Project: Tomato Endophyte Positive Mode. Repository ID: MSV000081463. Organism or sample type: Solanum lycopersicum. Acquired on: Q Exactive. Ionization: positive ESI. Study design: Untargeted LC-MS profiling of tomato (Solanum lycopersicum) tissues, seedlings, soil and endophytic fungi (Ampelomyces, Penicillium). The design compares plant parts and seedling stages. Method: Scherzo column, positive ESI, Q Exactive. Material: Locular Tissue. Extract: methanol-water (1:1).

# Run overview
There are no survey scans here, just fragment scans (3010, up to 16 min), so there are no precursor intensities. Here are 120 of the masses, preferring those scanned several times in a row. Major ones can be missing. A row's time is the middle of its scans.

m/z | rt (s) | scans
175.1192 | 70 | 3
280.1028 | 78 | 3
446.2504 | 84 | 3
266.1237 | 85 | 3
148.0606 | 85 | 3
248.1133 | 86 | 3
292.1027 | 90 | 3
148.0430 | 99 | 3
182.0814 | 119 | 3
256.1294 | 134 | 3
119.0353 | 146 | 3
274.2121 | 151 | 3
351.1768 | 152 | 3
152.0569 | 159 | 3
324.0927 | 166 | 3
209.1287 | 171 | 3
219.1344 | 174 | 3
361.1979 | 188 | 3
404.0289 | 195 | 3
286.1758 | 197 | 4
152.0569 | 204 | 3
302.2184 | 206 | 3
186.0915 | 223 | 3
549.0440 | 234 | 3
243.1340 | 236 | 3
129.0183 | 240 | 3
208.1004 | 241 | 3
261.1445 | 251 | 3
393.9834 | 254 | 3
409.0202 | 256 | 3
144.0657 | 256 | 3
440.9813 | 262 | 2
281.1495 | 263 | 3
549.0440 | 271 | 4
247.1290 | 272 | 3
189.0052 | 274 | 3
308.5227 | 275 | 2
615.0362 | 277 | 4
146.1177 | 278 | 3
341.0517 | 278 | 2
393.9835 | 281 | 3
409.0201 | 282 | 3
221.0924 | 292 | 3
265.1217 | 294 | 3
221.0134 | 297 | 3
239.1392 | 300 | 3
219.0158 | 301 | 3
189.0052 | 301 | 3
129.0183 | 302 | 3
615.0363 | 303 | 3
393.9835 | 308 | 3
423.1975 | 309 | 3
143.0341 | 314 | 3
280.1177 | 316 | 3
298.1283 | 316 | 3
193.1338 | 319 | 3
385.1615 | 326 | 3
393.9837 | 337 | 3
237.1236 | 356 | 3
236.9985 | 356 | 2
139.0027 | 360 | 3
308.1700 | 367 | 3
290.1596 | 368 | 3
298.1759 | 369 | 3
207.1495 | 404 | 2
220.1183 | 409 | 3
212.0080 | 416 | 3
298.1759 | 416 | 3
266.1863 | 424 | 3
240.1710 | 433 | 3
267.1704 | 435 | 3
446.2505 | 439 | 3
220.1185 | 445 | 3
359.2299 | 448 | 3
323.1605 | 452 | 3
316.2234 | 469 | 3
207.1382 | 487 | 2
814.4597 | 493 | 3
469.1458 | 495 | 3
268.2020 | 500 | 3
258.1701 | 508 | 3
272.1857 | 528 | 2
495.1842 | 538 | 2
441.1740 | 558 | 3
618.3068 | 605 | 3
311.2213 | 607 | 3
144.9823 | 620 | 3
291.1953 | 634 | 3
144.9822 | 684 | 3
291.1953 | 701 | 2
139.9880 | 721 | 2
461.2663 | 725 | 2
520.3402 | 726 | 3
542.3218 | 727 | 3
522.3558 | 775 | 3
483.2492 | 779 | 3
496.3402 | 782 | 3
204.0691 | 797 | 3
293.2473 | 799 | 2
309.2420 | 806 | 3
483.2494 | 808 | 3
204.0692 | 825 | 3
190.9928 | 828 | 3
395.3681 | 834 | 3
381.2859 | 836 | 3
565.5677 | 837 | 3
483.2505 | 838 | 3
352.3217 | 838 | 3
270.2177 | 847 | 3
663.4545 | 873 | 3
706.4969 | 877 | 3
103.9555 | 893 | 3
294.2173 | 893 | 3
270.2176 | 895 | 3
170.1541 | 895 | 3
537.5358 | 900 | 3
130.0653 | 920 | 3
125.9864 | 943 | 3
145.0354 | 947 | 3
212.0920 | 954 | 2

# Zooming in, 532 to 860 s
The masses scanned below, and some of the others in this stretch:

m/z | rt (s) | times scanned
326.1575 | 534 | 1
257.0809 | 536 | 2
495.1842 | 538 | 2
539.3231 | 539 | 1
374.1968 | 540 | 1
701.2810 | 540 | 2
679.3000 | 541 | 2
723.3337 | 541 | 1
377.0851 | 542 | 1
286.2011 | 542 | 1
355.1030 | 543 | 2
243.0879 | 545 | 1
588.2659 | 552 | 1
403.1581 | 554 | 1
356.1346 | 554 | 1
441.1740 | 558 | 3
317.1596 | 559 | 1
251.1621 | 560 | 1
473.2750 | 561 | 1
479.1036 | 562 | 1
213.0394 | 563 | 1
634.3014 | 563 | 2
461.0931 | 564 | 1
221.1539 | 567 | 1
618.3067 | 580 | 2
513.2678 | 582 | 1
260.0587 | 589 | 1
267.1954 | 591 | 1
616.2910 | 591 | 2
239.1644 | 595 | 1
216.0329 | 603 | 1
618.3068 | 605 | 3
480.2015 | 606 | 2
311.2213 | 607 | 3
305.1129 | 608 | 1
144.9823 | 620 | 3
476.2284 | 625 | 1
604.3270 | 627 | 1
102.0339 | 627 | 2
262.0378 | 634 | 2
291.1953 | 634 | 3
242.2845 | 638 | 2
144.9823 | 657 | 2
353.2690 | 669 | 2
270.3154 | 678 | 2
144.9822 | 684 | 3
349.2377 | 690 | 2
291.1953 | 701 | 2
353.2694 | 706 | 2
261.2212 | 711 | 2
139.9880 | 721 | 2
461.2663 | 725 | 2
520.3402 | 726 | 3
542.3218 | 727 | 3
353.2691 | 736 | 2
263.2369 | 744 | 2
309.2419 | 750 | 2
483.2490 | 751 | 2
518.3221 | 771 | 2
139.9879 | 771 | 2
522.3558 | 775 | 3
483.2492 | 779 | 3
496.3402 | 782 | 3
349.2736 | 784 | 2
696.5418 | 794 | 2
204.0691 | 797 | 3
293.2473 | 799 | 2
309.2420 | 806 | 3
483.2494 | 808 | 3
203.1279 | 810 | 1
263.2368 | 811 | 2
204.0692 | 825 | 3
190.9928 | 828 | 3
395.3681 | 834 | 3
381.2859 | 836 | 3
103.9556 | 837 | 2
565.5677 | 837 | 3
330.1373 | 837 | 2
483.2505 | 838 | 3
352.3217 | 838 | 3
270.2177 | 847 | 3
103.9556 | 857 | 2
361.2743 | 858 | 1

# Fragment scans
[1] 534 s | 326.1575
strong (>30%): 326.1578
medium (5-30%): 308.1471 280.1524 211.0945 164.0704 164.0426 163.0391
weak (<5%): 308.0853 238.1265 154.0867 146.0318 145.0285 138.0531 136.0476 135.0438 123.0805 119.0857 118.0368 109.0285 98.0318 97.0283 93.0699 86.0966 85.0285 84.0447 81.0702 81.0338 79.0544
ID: Likely formula C14H25NO6 ([M+Na]+, ion C14H25NNaO6+). Estimated probability 0.94.
Peak assignments:
  79.0544: C6H7+
  81.0338: C5H5O+
  81.0702: C6H9+
  84.0447: C4H6NO+
  85.0285: C4H5O2+
  86.0966: C5H12N+
  93.0699: C7H9+
  97.0283: C5H5O2+
  109.0285: C6H5O2+
  119.0857: C9H11+
  123.0805: C8H11O+
  135.0438: C8H7O2+
  138.0531: C5H9NNaO2+ (loss of C9H16O4)
  145.0285: C9H5O2+
  154.0867: C8H12NO2+ (loss of C6H13NaO4)
  163.0391: C9H7O3+
  164.0704: C9H10NO2+
  211.0945: C9H16NaO4+ (loss of C5H9NO2)
  280.1524: C13H23NNaO4+ (loss of CH2O2)
  308.1471: C14H23NNaO5+ (loss of H2O)
  326.1578: C14H25NNaO6+ precursor

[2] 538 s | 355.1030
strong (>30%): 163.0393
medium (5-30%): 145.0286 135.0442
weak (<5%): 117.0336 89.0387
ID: Level 2: Chlorogenic Acid | C16H18O9 | [M+H]+ | O=C(C=Cc1ccc(O)c(O)c1)OC1CC(O)(C(=O)O)CC(O)C1O Ambiguous: Cryptochlorogenic acid (O=C(C=Cc1ccc(O)c(O)c1)OC1C(O)CC(O)(C(=O)O)CC1O) fits too.
Peak assignments:
  89.0387: C7H5+
  117.0336: C8H5O+
  135.0442: C8H7O2+
  145.0286: C9H5O2+
  163.0393: C9H7O3+ (loss of C7H12O6)

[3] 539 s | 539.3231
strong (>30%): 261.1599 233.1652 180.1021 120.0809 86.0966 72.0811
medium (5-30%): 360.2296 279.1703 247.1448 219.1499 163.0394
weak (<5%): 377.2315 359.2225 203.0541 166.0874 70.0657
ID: Likely formula C30H42N4O5 ([M+H]+, ion C30H43N4O5+). Estimated probability 0.94.
Peak assignments:
  72.0811: C4H10N+
  86.0966: C5H12N+
  120.0809: C8H10N+
  163.0394: C9H7O3+
  180.1021: C10H14NO2+
  219.1499: C13H19N2O+
  233.1652: C14H21N2O+
  247.1448: C14H19N2O2+
  261.1599: C15H21N2O2+
  279.1703: C15H23N2O3+
  360.2296: C20H30N3O3+ (loss of C10H13NO2)

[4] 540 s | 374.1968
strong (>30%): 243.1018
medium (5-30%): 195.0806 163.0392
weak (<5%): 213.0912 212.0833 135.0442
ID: Best ion formula, uncertain: C21H28NO5+. Estimated probability 0.76.
Peak assignments:
  163.0392: C9H7O3+
  195.0806: C14H11O+ (loss of C7H17NO4)
  243.1018: C15H15O3+ (loss of C6H13NO2)

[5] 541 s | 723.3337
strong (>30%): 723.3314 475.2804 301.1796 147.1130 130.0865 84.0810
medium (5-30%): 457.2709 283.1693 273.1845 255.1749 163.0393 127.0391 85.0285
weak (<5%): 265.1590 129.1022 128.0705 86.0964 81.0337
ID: Candidate ion formulas, none certain: C35H51N2O14+, score 0.52. The first would be C35H50N2O14 as [M+H]+. If C35H51N2O14+: fragment formulas: 475.2804 C26H39N2O6+, 457.2709 C26H37N2O5+, 301.1796 C19H25O3+, 283.1693 C19H23O2+, 273.1845 C18H25O2+, 265.1590 C19H21O+, 255.1749 C18H23O+, 163.0393 C9H7O3+, 147.1130 C6H15N2O2+, 130.0865 C6H12NO2+, 128.0705 C6H10NO2+, 127.0391 C6H7O3+, 85.0285 C4H5O2+, 84.0810 C5H10N+.

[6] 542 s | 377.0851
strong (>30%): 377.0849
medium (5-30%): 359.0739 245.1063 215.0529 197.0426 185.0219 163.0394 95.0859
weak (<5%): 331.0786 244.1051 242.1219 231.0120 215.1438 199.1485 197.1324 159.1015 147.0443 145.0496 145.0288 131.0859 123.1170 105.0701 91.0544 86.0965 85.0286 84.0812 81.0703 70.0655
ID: Elutes with scan 2, and together they fit one molecule, C16H18O9, as [M+H]+ there and [M+Na]+ here. Without that clue: Losses from the precursor: H2O to 359.0739, CH2O2 to 331.0786. Low-mass fragments fit 131.0859 C10H11+, 123.1170 C9H15+, 105.0701 C8H9+, 95.0859 C7H11+, 91.0544 C7H7+, 86.0965 C5H12N+, 85.0286 C4H5O2+, 84.0812 C5H10N+, 81.0703 C6H9+, 70.0655 C4H8N+. Possible markers: 91.0544 (benzyl or tropylium), 86.0965 (leucine or isoleucine immonium), 84.0812 (lysine or pipecolate immonium).

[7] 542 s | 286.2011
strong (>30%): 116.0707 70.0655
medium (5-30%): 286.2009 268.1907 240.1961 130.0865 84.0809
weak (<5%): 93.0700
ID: The ion is C15H28NO4+. Estimated probability 1.00. Class: Carboxylic acids and derivatives.
Peak assignments:
  70.0655: C4H8N+
  84.0809: C5H10N+
  116.0707: C5H10NO2+ (loss of C10H18O2)
  130.0865: C6H12NO2+ (loss of C9H16O2)
  240.1961: C14H26NO2+ (loss of CH2O2)
  268.1907: C15H26NO3+ (loss of H2O)
  286.2009: C15H28NO4+ precursor

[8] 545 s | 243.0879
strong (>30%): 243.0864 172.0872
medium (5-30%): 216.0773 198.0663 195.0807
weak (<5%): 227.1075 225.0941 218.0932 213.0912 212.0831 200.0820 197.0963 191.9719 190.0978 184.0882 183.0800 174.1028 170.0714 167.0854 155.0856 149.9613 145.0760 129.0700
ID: Losses from the precursor: HCN to 216.0773, CH3NO to 198.0663. Low-mass fragments fit 172.0872 C10H10N3+, 170.0714 C10H8N3+, 145.0760 C9H9N2+.

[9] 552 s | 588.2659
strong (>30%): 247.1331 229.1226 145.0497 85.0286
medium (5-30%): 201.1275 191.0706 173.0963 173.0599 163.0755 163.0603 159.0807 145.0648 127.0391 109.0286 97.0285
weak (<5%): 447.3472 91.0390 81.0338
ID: Likely formula C27H38O13 ([M+NH4]+, ion C27H42NO13+). Estimated probability 0.99.
Peak assignments:
  85.0286: C4H5O2+
  97.0285: C5H5O2+
  109.0286: C6H5O2+
  127.0391: C6H7O3+
  145.0497: C6H9O4+
  145.0648: C10H9O+
  159.0807: C11H11O+
  163.0603: C6H11O5+
  163.0755: C10H11O2+
  173.0599: C11H9O2+
  173.0963: C12H13O+
  191.0706: C11H11O3+
  201.1275: C14H17O+
  229.1226: C15H17O2+
  247.1331: C15H19O3+

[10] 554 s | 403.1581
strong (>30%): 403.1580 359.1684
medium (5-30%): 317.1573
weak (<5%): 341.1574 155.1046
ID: Likely formula C16H28O10 ([M+Na]+, ion C16H28NaO10+). Estimated probability 0.99.
Peak assignments:
  317.1573: C13H26NaO7+ (loss of C3H2O3)
  359.1684: C15H28NaO8+ (loss of CO2)
  403.1580: C16H28NaO10+ precursor

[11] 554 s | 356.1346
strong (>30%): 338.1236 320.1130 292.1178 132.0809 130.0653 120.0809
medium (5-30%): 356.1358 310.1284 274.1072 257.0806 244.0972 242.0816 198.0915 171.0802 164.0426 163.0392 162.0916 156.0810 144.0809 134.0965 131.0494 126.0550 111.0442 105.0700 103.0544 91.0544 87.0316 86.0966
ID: Likely formula C16H21NO8 ([M+H]+, ion C16H22NO8+). Estimated probability 0.98. Class: Carboxylic acids and derivatives.
Possible structures for C16H21NO8 [M+H]+ (probability):
  COC1C(C(=O)NC(Cc2ccccc2)C(=O)O)OC(O)C(O)C1O (in silico): 10%
  COC1C(O)OC(C(=O)NC(Cc2ccccc2)C(=O)O)C(O)C1O (in silico): 3%
  something else: 87%
Peak assignments:
  86.0966: C5H12N+
  91.0544: C7H7+
  103.0544: C8H7+
  105.0700: C8H9+
  111.0442: C6H7O2+
  120.0809: C8H10N+
  126.0550: C6H8NO2+
  130.0653: C9H8N+
  131.0494: C9H7O+
  132.0809: C9H10N+
  134.0965: C9H12N+
  144.0809: C10H10N+
  156.0810: C11H10N+
  162.0916: C10H12NO+ (loss of C6H10O7)
  163.0392: C9H7O3+ (loss of C7H15NO5)
  171.0802: C12H11O+ (loss of C4H11NO7)
  198.0915: C13H12NO+
  242.0816: C14H12NO3+
  244.0972: C14H14NO3+
  257.0806: C15H13O4+
  274.1072: C15H16NO4+
  292.1178: C15H18NO5+ (loss of CH2O2 + H2O)
  310.1284: C15H20NO6+ (loss of CH2O2)
  320.1130: C16H18NO6+ (loss of 2 H2O)
  338.1236: C16H20NO7+ (loss of H2O)
  356.1358: C16H22NO8+ precursor

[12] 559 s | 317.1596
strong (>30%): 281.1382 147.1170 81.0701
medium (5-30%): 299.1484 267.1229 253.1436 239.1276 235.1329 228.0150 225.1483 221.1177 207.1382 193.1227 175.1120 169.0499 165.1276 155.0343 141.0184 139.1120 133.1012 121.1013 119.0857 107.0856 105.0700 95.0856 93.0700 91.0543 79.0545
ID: Likely formula C15H24O7 ([M+H]+, ion C15H25O7+). Estimated probability 0.96.
Peak assignments:
  79.0545: C6H7+
  81.0701: C6H9+
  91.0543: C7H7+
  93.0700: C7H9+
  95.0856: C7H11+
  105.0700: C8H9+
  107.0856: C8H11+
  119.0857: C9H11+ (loss of C6H14O7)
  121.1013: C9H13+ (loss of C6H12O7)
  133.1012: C10H13+ (loss of C5H12O7)
  139.1120: C9H15O+ (loss of C6H10O6)
  141.0184: C6H5O4+ (loss of C9H20O3)
  147.1170: C11H15+ (loss of C4H10O7)
  155.0343: C7H7O4+ (loss of C8H18O3)
  165.1276: C11H17O+ (loss of C4H8O6)
  169.0499: C8H9O4+ (loss of C7H16O3)
  175.1120: C12H15O+
  193.1227: C12H17O2+ (loss of C3H8O5)
  207.1382: C13H19O2+ (loss of C2H6O5)
  221.1177: C13H17O3+
  225.1483: C13H21O3+ (loss of C2H4O4)
  235.1329: C14H19O3+
  239.1276: C13H19O4+ (loss of C2H6O3)
  253.1436: C14H21O4+ (loss of CH2O2 + H2O)
  267.1229: C14H19O5+
  281.1382: C15H21O5+ (loss of 2 H2O)
  299.1484: C15H23O6+ (loss of H2O)

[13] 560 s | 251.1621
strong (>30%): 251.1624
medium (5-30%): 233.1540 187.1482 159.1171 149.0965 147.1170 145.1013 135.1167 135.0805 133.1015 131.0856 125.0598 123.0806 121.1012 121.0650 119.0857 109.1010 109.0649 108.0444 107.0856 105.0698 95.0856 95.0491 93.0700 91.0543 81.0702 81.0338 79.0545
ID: Best ion formula, uncertain: C13H24NaO3+. This spectrum alone may not be enough to confirm it. Estimated probability 0.52.
Peak assignments:
  79.0545: C6H7+
  81.0338: C5H5O+
  81.0702: C6H9+ (loss of C7H15NaO3)
  91.0543: C7H7+
  93.0700: C7H9+
  95.0491: C6H7O+
  95.0856: C7H11+ (loss of C6H13NaO3)
  105.0698: C8H9+
  107.0856: C8H11+
  109.0649: C7H9O+
  109.1010: C8H13+ (loss of C5H11NaO3)
  119.0857: C9H11+
  121.0650: C8H9O+
  121.1012: C9H13+
  123.0806: C8H11O+
  125.0598: C7H9O2+
  131.0856: C10H11+
  133.1015: C10H13+
  135.0805: C9H11O+
  135.1167: C10H15+
  145.1013: C11H13+
  147.1170: C11H15+
  149.0965: C10H13O+
  159.1171: C12H15+
  251.1624: C13H24NaO3+ precursor

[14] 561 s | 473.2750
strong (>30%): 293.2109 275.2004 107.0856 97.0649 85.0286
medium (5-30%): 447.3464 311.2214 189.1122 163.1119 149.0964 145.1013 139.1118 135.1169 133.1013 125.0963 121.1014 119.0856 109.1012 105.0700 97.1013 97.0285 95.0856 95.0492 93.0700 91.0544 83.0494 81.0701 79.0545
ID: The ion is C24H41O9+. Estimated probability 0.92.
Peak assignments:
  79.0545: C6H7+
  81.0701: C6H9+
  83.0494: C5H7O+
  85.0286: C4H5O2+
  91.0544: C7H7+
  93.0700: C7H9+
  95.0492: C6H7O+
  95.0856: C7H11+
  97.0285: C5H5O2+
  97.0649: C6H9O+
  97.1013: C7H13+
  105.0700: C8H9+
  107.0856: C8H11+
  109.1012: C8H13+
  119.0856: C9H11+
  121.1014: C9H13+
  125.0963: C8H13O+
  133.1013: C10H13+
  135.1169: C10H15+
  139.1118: C9H15O+
  145.1013: C11H13+
  149.0964: C10H13O+
  163.1119: C11H15O+
  189.1122: C9H17O4+
  275.2004: C18H27O2+ (loss of C6H14O7)
  293.2109: C18H29O3+ (loss of C6H12O6)
  311.2214: C18H31O4+ (loss of C6H10O5)

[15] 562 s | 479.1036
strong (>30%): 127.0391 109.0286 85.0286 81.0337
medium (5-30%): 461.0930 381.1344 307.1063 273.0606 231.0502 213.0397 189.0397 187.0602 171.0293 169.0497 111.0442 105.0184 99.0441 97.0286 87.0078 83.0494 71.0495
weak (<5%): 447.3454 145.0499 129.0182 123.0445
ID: Best ion formula, uncertain: C18H23O15+. Estimated probability 0.77.
Peak assignments:
  71.0495: C4H7O+
  81.0337: C5H5O+
  83.0494: C5H7O+
  85.0286: C4H5O2+
  87.0078: C3H3O3+
  97.0286: C5H5O2+
  99.0441: C5H7O2+
  105.0184: C3H5O4+
  109.0286: C6H5O2+
  111.0442: C6H7O2+
  127.0391: C6H7O3+
  169.0497: C8H9O4+
  171.0293: C7H7O5+
  187.0602: C8H11O5+
  189.0397: C7H9O6+
  213.0397: C9H9O6+
  231.0502: C9H11O7+
  273.0606: C11H13O8+
  461.0930: C18H21O14+ (loss of H2O)

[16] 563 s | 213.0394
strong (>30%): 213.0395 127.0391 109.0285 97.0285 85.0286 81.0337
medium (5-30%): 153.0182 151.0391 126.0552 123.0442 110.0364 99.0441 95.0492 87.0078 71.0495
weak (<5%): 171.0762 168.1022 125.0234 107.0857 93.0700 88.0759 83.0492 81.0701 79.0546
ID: The ion is C9H9O6+. Estimated probability 0.99.
Peak assignments:
  79.0546: C6H7+ (loss of C3H2O6)
  81.0337: C5H5O+ (loss of C4H4O5)
  81.0701: C6H9+ (loss of C3O6)
  85.0286: C4H5O2+ (loss of C5H4O4)
  87.0078: C3H3O3+ (loss of C6H6O3)
  95.0492: C6H7O+ (loss of C3H2O5)
  97.0285: C5H5O2+ (loss of C4H4O4)
  99.0441: C5H7O2+ (loss of C4H2O4)
  109.0285: C6H5O2+ (loss of C3H4O4)
  110.0364: C6H6O2+•
  123.0442: C7H7O2+ (loss of C2H2O4)
  125.0234: C6H5O3+ (loss of C3H4O3)
  127.0391: C6H7O3+ (loss of C3H2O3)
  151.0391: C8H7O3+ (loss of CH2O3)
  153.0182: C7H5O4+ (loss of C2H4O2)
  213.0395: C9H9O6+ precursor

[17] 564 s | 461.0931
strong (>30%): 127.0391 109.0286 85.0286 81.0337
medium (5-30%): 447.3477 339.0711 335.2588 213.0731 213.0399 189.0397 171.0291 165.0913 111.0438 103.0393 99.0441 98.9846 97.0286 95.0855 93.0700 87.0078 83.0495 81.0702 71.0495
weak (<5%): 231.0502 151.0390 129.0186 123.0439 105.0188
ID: Best ion formula, uncertain: C18H21O14+. Estimated probability 0.75.
Peak assignments:
  71.0495: C4H7O+
  81.0337: C5H5O+
  81.0702: C6H9+
  83.0495: C5H7O+
  85.0286: C4H5O2+
  87.0078: C3H3O3+
  93.0700: C7H9+
  95.0855: C7H11+
  97.0286: C5H5O2+
  99.0441: C5H7O2+
  103.0393: C4H7O3+
  105.0188: C3H5O4+
  109.0286: C6H5O2+
  111.0438: C6H7O2+
  123.0439: C7H7O2+
  127.0391: C6H7O3+
  129.0186: C5H5O4+
  151.0390: C8H7O3+
  165.0913: C10H13O2+
  171.0291: C7H7O5+
  189.0397: C7H9O6+
  213.0399: C9H9O6+
  231.0502: C9H11O7+
  339.0711: C15H15O9+ (loss of C3H6O5)

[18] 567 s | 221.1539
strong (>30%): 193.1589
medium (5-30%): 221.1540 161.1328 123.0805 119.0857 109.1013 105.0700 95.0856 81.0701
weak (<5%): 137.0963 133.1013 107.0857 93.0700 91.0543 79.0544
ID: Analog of Safranal (CC1=C(C=O)C(C)(C)CC=C1); mass difference +70.0419, +C4H6O. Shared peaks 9, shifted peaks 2. Formula C14H20O2, [M+H]+. The link is tentative.
Peak assignments:
  81.0701: C6H9+ (loss of C8H12O2)
  93.0700: C7H9+ (loss of C7H12O2)
  95.0856: C7H11+ (loss of C7H10O2)
  105.0700: C8H9+ (loss of C6H12O2)
  107.0857: C8H11+ (loss of C6H10O2)
  109.1013: C8H13+ (loss of C6H8O2)
  123.0805: C8H11O+ (loss of C6H10O)
  133.1013: C10H13+ (loss of C4H8O2)
  137.0963: C9H13O+ (loss of C5H8O)
  193.1589: C13H21O+ (loss of CO)
  221.1540: C14H21O2+ precursor

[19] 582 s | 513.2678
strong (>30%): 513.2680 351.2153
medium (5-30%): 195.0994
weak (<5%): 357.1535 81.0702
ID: Likely formula C24H42O10 ([M+Na]+, ion C24H42NaO10+). Estimated probability 0.99. Class: Fatty Acyls.
Peak assignments:
  195.0994: C9H16NaO3+
  351.2153: C18H32NaO5+ (loss of C6H10O5)
  513.2680: C24H42NaO10+ precursor

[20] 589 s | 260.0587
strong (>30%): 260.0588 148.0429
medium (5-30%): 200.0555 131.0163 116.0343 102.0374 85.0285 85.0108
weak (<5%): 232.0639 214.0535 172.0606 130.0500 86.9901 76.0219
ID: Best ion formula, uncertain: C10H14NO5S+. Estimated probability 0.59. Class: Carboxylic acids and derivatives.
Possible structures for C10H13NO5S [M+H]+ (probability):
  CC1SCC(C(=O)O)N1C(=O)C1CCC(=O)O1 (in silico): 12%
  something else: 88%
Peak assignments:
  85.0108: C4H5S+ (loss of C6H9NO5)
  85.0285: C4H5O2+ (loss of C6H9NO3S)
  102.0374: C4H8NS+ (loss of C6H6O5)
  116.0343: C4H6NO3+ (loss of C6H8O2S)
  130.0500: C5H8NO3+ (loss of C5H6O2S)
  131.0163: C5H7O2S+ (loss of C5H7NO3)
  148.0429: C5H10NO2S+ (loss of C5H4O3)
  172.0606: C7H10NO4+ (loss of C3H4OS)
  200.0555: C8H10NO5+ (loss of C2H4S)
  214.0535: C9H12NO3S+ (loss of CH2O2)
  260.0588: C10H14NO5S+ precursor

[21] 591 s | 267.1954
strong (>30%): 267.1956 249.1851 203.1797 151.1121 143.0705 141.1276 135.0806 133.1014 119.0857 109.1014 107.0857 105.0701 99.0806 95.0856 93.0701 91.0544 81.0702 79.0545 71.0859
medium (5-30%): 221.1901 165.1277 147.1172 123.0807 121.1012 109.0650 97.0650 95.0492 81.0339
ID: Level 3: related to FA 18:4;O, with -C2H2 (-26.0157 Da). (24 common, 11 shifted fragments) So [M+H]+ of C16H26O3. The formula is firmer than the structure.
Peak assignments:
  71.0859: C5H11+ (loss of C11H16O3)
  79.0545: C6H7+ (loss of C10H20O3)
  81.0339: C5H5O+ (loss of C11H22O2)
  81.0702: C6H9+ (loss of C10H18O3)
  91.0544: C7H7+ (loss of C9H20O3)
  93.0701: C7H9+ (loss of C9H18O3)
  95.0492: C6H7O+ (loss of C10H20O2)
  95.0856: C7H11+ (loss of C9H16O3)
  97.0650: C6H9O+ (loss of C10H18O2)
  99.0806: C6H11O+ (loss of C10H16O2)
  105.0701: C8H9+ (loss of C8H18O3)
  107.0857: C8H11+ (loss of C8H16O3)
  109.0650: C7H9O+ (loss of C9H18O2)
  109.1014: C8H13+ (loss of C8H14O3)
  119.0857: C9H11+ (loss of C7H16O3)
  121.1012: C9H13+ (loss of C7H14O3)
  123.0807: C8H11O+ (loss of C8H16O2)
  133.1014: C10H13+ (loss of C6H14O3)
  135.0806: C9H11O+ (loss of C7H16O2)
  147.1172: C11H15+ (loss of C5H12O3)
  151.1121: C10H15O+ (loss of C6H12O2)
  203.1797: C15H23+ (loss of CH2O2 + H2O)
  249.1851: C16H25O2+ (loss of H2O)
  267.1956: C16H27O3+ precursor

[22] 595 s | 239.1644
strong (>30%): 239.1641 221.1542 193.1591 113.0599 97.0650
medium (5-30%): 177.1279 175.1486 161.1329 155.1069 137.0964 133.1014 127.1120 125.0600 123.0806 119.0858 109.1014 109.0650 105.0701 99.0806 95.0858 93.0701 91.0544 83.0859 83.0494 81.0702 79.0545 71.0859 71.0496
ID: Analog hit: 2-(6-hydroxy-6-methyloctyl)-2H-furan-5-one | CCC(C)(O)CCCCCC1C=CC(=O)O1 | [M+H-H2O]+ | delta +30.0106 | +CH2O. (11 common, 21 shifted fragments) Ion formula C14H23O3+. The link is tentative.
Peak assignments:
  71.0496: C4H7O+ (loss of C10H16O2)
  79.0545: C6H7+ (loss of C8H16O3)
  81.0702: C6H9+ (loss of C8H14O3)
  83.0494: C5H7O+ (loss of C9H16O2)
  83.0859: C6H11+ (loss of C8H12O3)
  91.0544: C7H7+ (loss of C7H16O3)
  93.0701: C7H9+ (loss of C7H14O3)
  95.0858: C7H11+ (loss of C7H12O3)
  97.0650: C6H9O+ (loss of C8H14O2)
  99.0806: C6H11O+ (loss of C8H12O2)
  105.0701: C8H9+ (loss of C6H14O3)
  109.0650: C7H9O+ (loss of C7H14O2)
  109.1014: C8H13+ (loss of C6H10O3)
  113.0599: C6H9O2+ (loss of C8H14O)
  119.0858: C9H11+ (loss of C5H12O3)
  123.0806: C8H11O+ (loss of C6H12O2)
  125.0600: C7H9O2+ (loss of C7H14O)
  127.1120: C8H15O+ (loss of C6H8O2)
  133.1014: C10H13+ (loss of C4H10O3)
  137.0964: C9H13O+ (loss of C5H10O2)
  177.1279: C12H17O+ (loss of C2H6O2)
  193.1591: C13H21O+ (loss of CH2O2)
  221.1542: C14H21O2+ (loss of H2O)
  239.1641: C14H23O3+ precursor

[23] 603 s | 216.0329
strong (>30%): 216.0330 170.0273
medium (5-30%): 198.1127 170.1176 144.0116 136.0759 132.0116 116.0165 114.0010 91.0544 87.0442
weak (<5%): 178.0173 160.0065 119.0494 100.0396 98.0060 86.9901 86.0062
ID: Formula C8H9NO4S ([M+H]+), rings plus double bonds: 5. No structure assigned.
Peak assignments:
  87.0442: C4H7O2+ (loss of C4H3NO2S)
  91.0544: C7H7+ (loss of CH3NO4S)
  98.0060: C4H4NS+ (loss of C4H6O4)
  100.0396: C4H6NO2+ (loss of C4H4O2S)
  114.0010: C4H4NOS+ (loss of C4H6O3)
  116.0165: C4H6NOS+ (loss of C4H4O3)
  119.0494: C8H7O+ (loss of H3NO3S)
  132.0116: C4H6NO2S+ (loss of C4H4O2)
  136.0759: C8H10NO+ (loss of SO3)
  144.0116: C5H6NO2S+ (loss of C3H4O2)
  160.0065: C5H6NO3S+ (loss of C3H4O)
  170.0273: C7H8NO2S+ (loss of CH2O2)
  216.0330: C8H10NO4S+ precursor

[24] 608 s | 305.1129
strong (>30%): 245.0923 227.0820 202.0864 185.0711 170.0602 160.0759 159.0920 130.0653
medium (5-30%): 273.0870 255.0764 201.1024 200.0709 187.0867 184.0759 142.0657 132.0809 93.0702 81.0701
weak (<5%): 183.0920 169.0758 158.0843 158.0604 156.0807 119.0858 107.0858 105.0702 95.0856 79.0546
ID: Likely formula C15H16N2O5 ([M+H]+, ion C15H17N2O5+). Estimated probability 0.99. Class: Carboxylic acids and derivatives.
Peak assignments:
  81.0701: C6H9+
  93.0702: C7H9+
  95.0856: C7H11+
  105.0702: C8H9+
  107.0858: C8H11+ (loss of C7H6N2O5)
  130.0653: C9H8N+ (loss of C6H9NO5)
  132.0809: C9H10N+ (loss of C6H7NO5)
  142.0657: C10H8N+ (loss of C5H9NO5)
  156.0807: C11H10N+ (loss of C4H7NO5)
  158.0604: C10H8NO+ (loss of C5H9NO4)
  159.0920: C10H11N2+ (loss of C5H6O5)
  160.0759: C10H10NO+ (loss of C5H7NO4)
  169.0758: C11H9N2+ (loss of C4H8O5)
  170.0602: C11H8NO+ (loss of C4H9NO4)
  183.0920: C12H11N2+ (loss of C3H6O5)
  184.0759: C12H10NO+ (loss of C3H7NO4)
  185.0711: C11H9N2O+ (loss of C4H8O4)
  187.0867: C11H11N2O+ (loss of C4H6O4)
  200.0709: C12H10NO2+ (loss of C3H7NO3)
  201.1024: C12H13N2O+ (loss of C3H4O4)
  202.0864: C12H12NO2+ (loss of C3H5NO3)
  227.0820: C13H11N2O2+ (loss of C2H6O3)
  245.0923: C13H13N2O3+ (loss of C2H4O2)
  255.0764: C14H11N2O3+
  273.0870: C14H13N2O4+ (loss of CH4O)

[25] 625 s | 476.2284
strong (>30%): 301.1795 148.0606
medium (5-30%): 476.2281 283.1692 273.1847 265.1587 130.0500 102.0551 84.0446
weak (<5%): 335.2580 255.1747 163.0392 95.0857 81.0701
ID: The ion is C25H34NO8+. Estimated probability 0.92.
Peak assignments:
  84.0446: C4H6NO+
  102.0551: C4H8NO2+
  130.0500: C5H8NO3+
  148.0606: C5H10NO4+
  163.0392: C9H7O3+
  255.1747: C18H23O+
  265.1587: C19H21O+
  273.1847: C18H25O2+
  283.1692: C19H23O2+ (loss of C6H11NO6)
  301.1795: C19H25O3+ (loss of C6H9NO5)
  476.2281: C25H34NO8+ precursor

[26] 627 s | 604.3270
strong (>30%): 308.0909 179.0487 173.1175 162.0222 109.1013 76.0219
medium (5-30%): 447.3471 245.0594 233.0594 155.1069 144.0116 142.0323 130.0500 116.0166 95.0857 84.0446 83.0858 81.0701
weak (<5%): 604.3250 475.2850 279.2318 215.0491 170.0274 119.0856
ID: Best ion formula, uncertain: C28H50N3O9S+. Estimated probability 0.69. Class: Carboxylic acids and derivatives.
Peak assignments:
  76.0219: C2H6NS+
  81.0701: C6H9+
  83.0858: C6H11+
  84.0446: C4H6NO+
  95.0857: C7H11+
  109.1013: C8H13+
  116.0166: C4H6NOS+
  130.0500: C5H8NO3+
  142.0323: C6H8NOS+
  144.0116: C5H6NO2S+
  155.1069: C9H15O2+
  162.0222: C5H8NO3S+
  170.0274: C7H8NO2S+
  173.1175: C9H17O3+
  604.3250: C28H50N3O9S+ precursor

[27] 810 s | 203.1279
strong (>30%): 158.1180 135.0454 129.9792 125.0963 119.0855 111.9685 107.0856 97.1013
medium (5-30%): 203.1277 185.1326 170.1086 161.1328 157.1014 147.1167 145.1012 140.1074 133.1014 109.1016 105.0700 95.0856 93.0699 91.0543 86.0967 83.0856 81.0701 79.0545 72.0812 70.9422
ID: Low-mass fragments fit 158.1180 C8H16NO2+, 140.1074 C8H14NO+, 125.0963 C8H13O+, 109.1016 C8H13+, 97.1013 C7H13+, 95.0856 C7H11+, 86.0967 C5H12N+, 83.0856 C6H11+, 81.0701 C6H9+, 72.0812 C4H10N+. Possible markers: 86.0967 (leucine or isoleucine immonium).

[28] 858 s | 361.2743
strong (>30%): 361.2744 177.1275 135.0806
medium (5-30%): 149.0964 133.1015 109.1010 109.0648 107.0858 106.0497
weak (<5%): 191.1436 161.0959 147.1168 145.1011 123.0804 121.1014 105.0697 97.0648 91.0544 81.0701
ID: Likely formula C23H36O3 ([M+H]+, ion C23H37O3+). Estimated probability 0.74.
Peak assignments:
  81.0701: C6H9+
  91.0544: C7H7+
  105.0697: C8H9+
  107.0858: C8H11+
  109.0648: C7H9O+
  109.1010: C8H13+
  123.0804: C8H11O+
  133.1015: C10H13+
  135.0806: C9H11O+
  149.0964: C10H13O+
  161.0959: C11H13O+
  177.1275: C12H17O+ (loss of C11H20O2)
  361.2744: C23H37O3+ precursor

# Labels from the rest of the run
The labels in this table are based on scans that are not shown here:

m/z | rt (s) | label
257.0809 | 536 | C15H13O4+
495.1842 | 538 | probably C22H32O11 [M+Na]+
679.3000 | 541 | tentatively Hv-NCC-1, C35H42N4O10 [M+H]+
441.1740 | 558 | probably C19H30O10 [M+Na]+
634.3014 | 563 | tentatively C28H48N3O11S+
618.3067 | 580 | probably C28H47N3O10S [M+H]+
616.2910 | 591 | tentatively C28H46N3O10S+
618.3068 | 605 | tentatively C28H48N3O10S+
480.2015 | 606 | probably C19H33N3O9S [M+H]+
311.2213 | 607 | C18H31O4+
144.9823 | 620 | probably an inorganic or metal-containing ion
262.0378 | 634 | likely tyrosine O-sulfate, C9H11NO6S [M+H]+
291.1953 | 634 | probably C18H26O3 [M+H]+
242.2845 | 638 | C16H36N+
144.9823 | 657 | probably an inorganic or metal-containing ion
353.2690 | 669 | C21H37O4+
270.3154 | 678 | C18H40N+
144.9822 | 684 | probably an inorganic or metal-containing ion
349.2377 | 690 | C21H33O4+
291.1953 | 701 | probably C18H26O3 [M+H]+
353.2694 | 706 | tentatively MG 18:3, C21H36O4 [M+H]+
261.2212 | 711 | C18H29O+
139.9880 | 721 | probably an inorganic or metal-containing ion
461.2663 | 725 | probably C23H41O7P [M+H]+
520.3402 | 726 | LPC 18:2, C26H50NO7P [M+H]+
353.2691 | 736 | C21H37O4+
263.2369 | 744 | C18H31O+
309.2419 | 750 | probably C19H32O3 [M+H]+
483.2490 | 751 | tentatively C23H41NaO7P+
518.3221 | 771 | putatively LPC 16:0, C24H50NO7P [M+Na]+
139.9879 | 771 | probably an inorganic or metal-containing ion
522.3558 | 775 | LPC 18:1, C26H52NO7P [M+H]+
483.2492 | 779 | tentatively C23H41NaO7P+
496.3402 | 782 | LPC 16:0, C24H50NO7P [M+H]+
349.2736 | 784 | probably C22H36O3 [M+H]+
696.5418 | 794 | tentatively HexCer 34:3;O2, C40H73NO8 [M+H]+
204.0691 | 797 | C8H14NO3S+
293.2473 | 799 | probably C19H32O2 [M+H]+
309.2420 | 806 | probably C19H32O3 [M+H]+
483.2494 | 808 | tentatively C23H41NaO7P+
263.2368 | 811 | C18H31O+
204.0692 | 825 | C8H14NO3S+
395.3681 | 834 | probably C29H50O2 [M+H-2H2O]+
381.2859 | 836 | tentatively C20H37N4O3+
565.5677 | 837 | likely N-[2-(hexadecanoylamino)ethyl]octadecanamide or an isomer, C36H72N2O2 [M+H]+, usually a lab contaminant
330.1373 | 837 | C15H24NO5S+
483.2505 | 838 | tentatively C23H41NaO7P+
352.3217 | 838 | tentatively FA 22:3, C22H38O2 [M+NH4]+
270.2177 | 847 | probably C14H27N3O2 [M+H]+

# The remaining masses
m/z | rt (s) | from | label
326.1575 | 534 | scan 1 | probably C14H25NO6 [M+Na]+
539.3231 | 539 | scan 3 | probably C30H42N4O5 [M+H]+
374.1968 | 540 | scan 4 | tentatively C21H28NO5+
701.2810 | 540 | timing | probably [M+Na]+ of the molecule that gives 679.3000 (tentatively Hv-NCC-1)
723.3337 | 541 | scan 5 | unassigned
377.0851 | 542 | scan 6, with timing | probably [M+Na]+ of the molecule that gives 355.1030 (putatively Chlorogenic Acid or an isomer)
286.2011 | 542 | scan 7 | C15H28NO4+
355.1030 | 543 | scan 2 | putatively Chlorogenic Acid or an isomer, C16H18O9 [M+H]+
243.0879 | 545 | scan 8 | unassigned
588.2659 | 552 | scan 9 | probably C27H38O13 [M+NH4]+
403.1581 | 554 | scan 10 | probably C16H28O10 [M+Na]+
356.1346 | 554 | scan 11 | probably C16H21NO8 [M+H]+
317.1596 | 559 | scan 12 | probably C15H24O7 [M+H]+
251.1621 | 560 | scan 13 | tentatively C13H24NaO3+
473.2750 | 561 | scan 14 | C24H41O9+
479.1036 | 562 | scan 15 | tentatively C18H23O15+
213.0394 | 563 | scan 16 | C9H9O6+
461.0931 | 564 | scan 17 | tentatively C18H21O14+
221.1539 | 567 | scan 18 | probably C14H20O2 [M+H]+
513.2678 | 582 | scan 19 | probably C24H42O10 [M+Na]+
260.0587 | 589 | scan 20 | tentatively C10H14NO5S+
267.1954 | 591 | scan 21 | probably C16H26O3 [M+H]+
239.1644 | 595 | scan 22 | C14H23O3+
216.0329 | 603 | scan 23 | probably C8H9NO4S [M+H]+
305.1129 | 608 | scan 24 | probably C15H16N2O5 [M+H]+
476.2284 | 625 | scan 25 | C25H34NO8+
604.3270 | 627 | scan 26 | tentatively C28H50N3O9S+
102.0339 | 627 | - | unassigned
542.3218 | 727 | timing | probably [M+Na]+ of the molecule that gives 520.3402 (LPC 18:2)
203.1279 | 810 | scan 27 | unassigned
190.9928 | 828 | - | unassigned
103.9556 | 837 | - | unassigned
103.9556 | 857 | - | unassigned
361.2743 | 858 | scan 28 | probably C23H36O3 [M+H]+

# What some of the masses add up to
- At 541 s, 2 masses probably come from one molecule, tentatively Hv-NCC-1 (C35H42N4O10): 679.3000 [M+H]+ and 701.2810 [M+Na]+.
- At 543 s, 2 masses probably come from one molecule, putatively Chlorogenic Acid or an isomer (C16H18O9): 355.1030 [M+H]+ and 377.0851 [M+Na]+.
- At 726 s, 2 masses probably come from one molecule, LPC 18:2 (C26H50NO7P): 520.3402 [M+H]+ and 542.3218 [M+Na]+.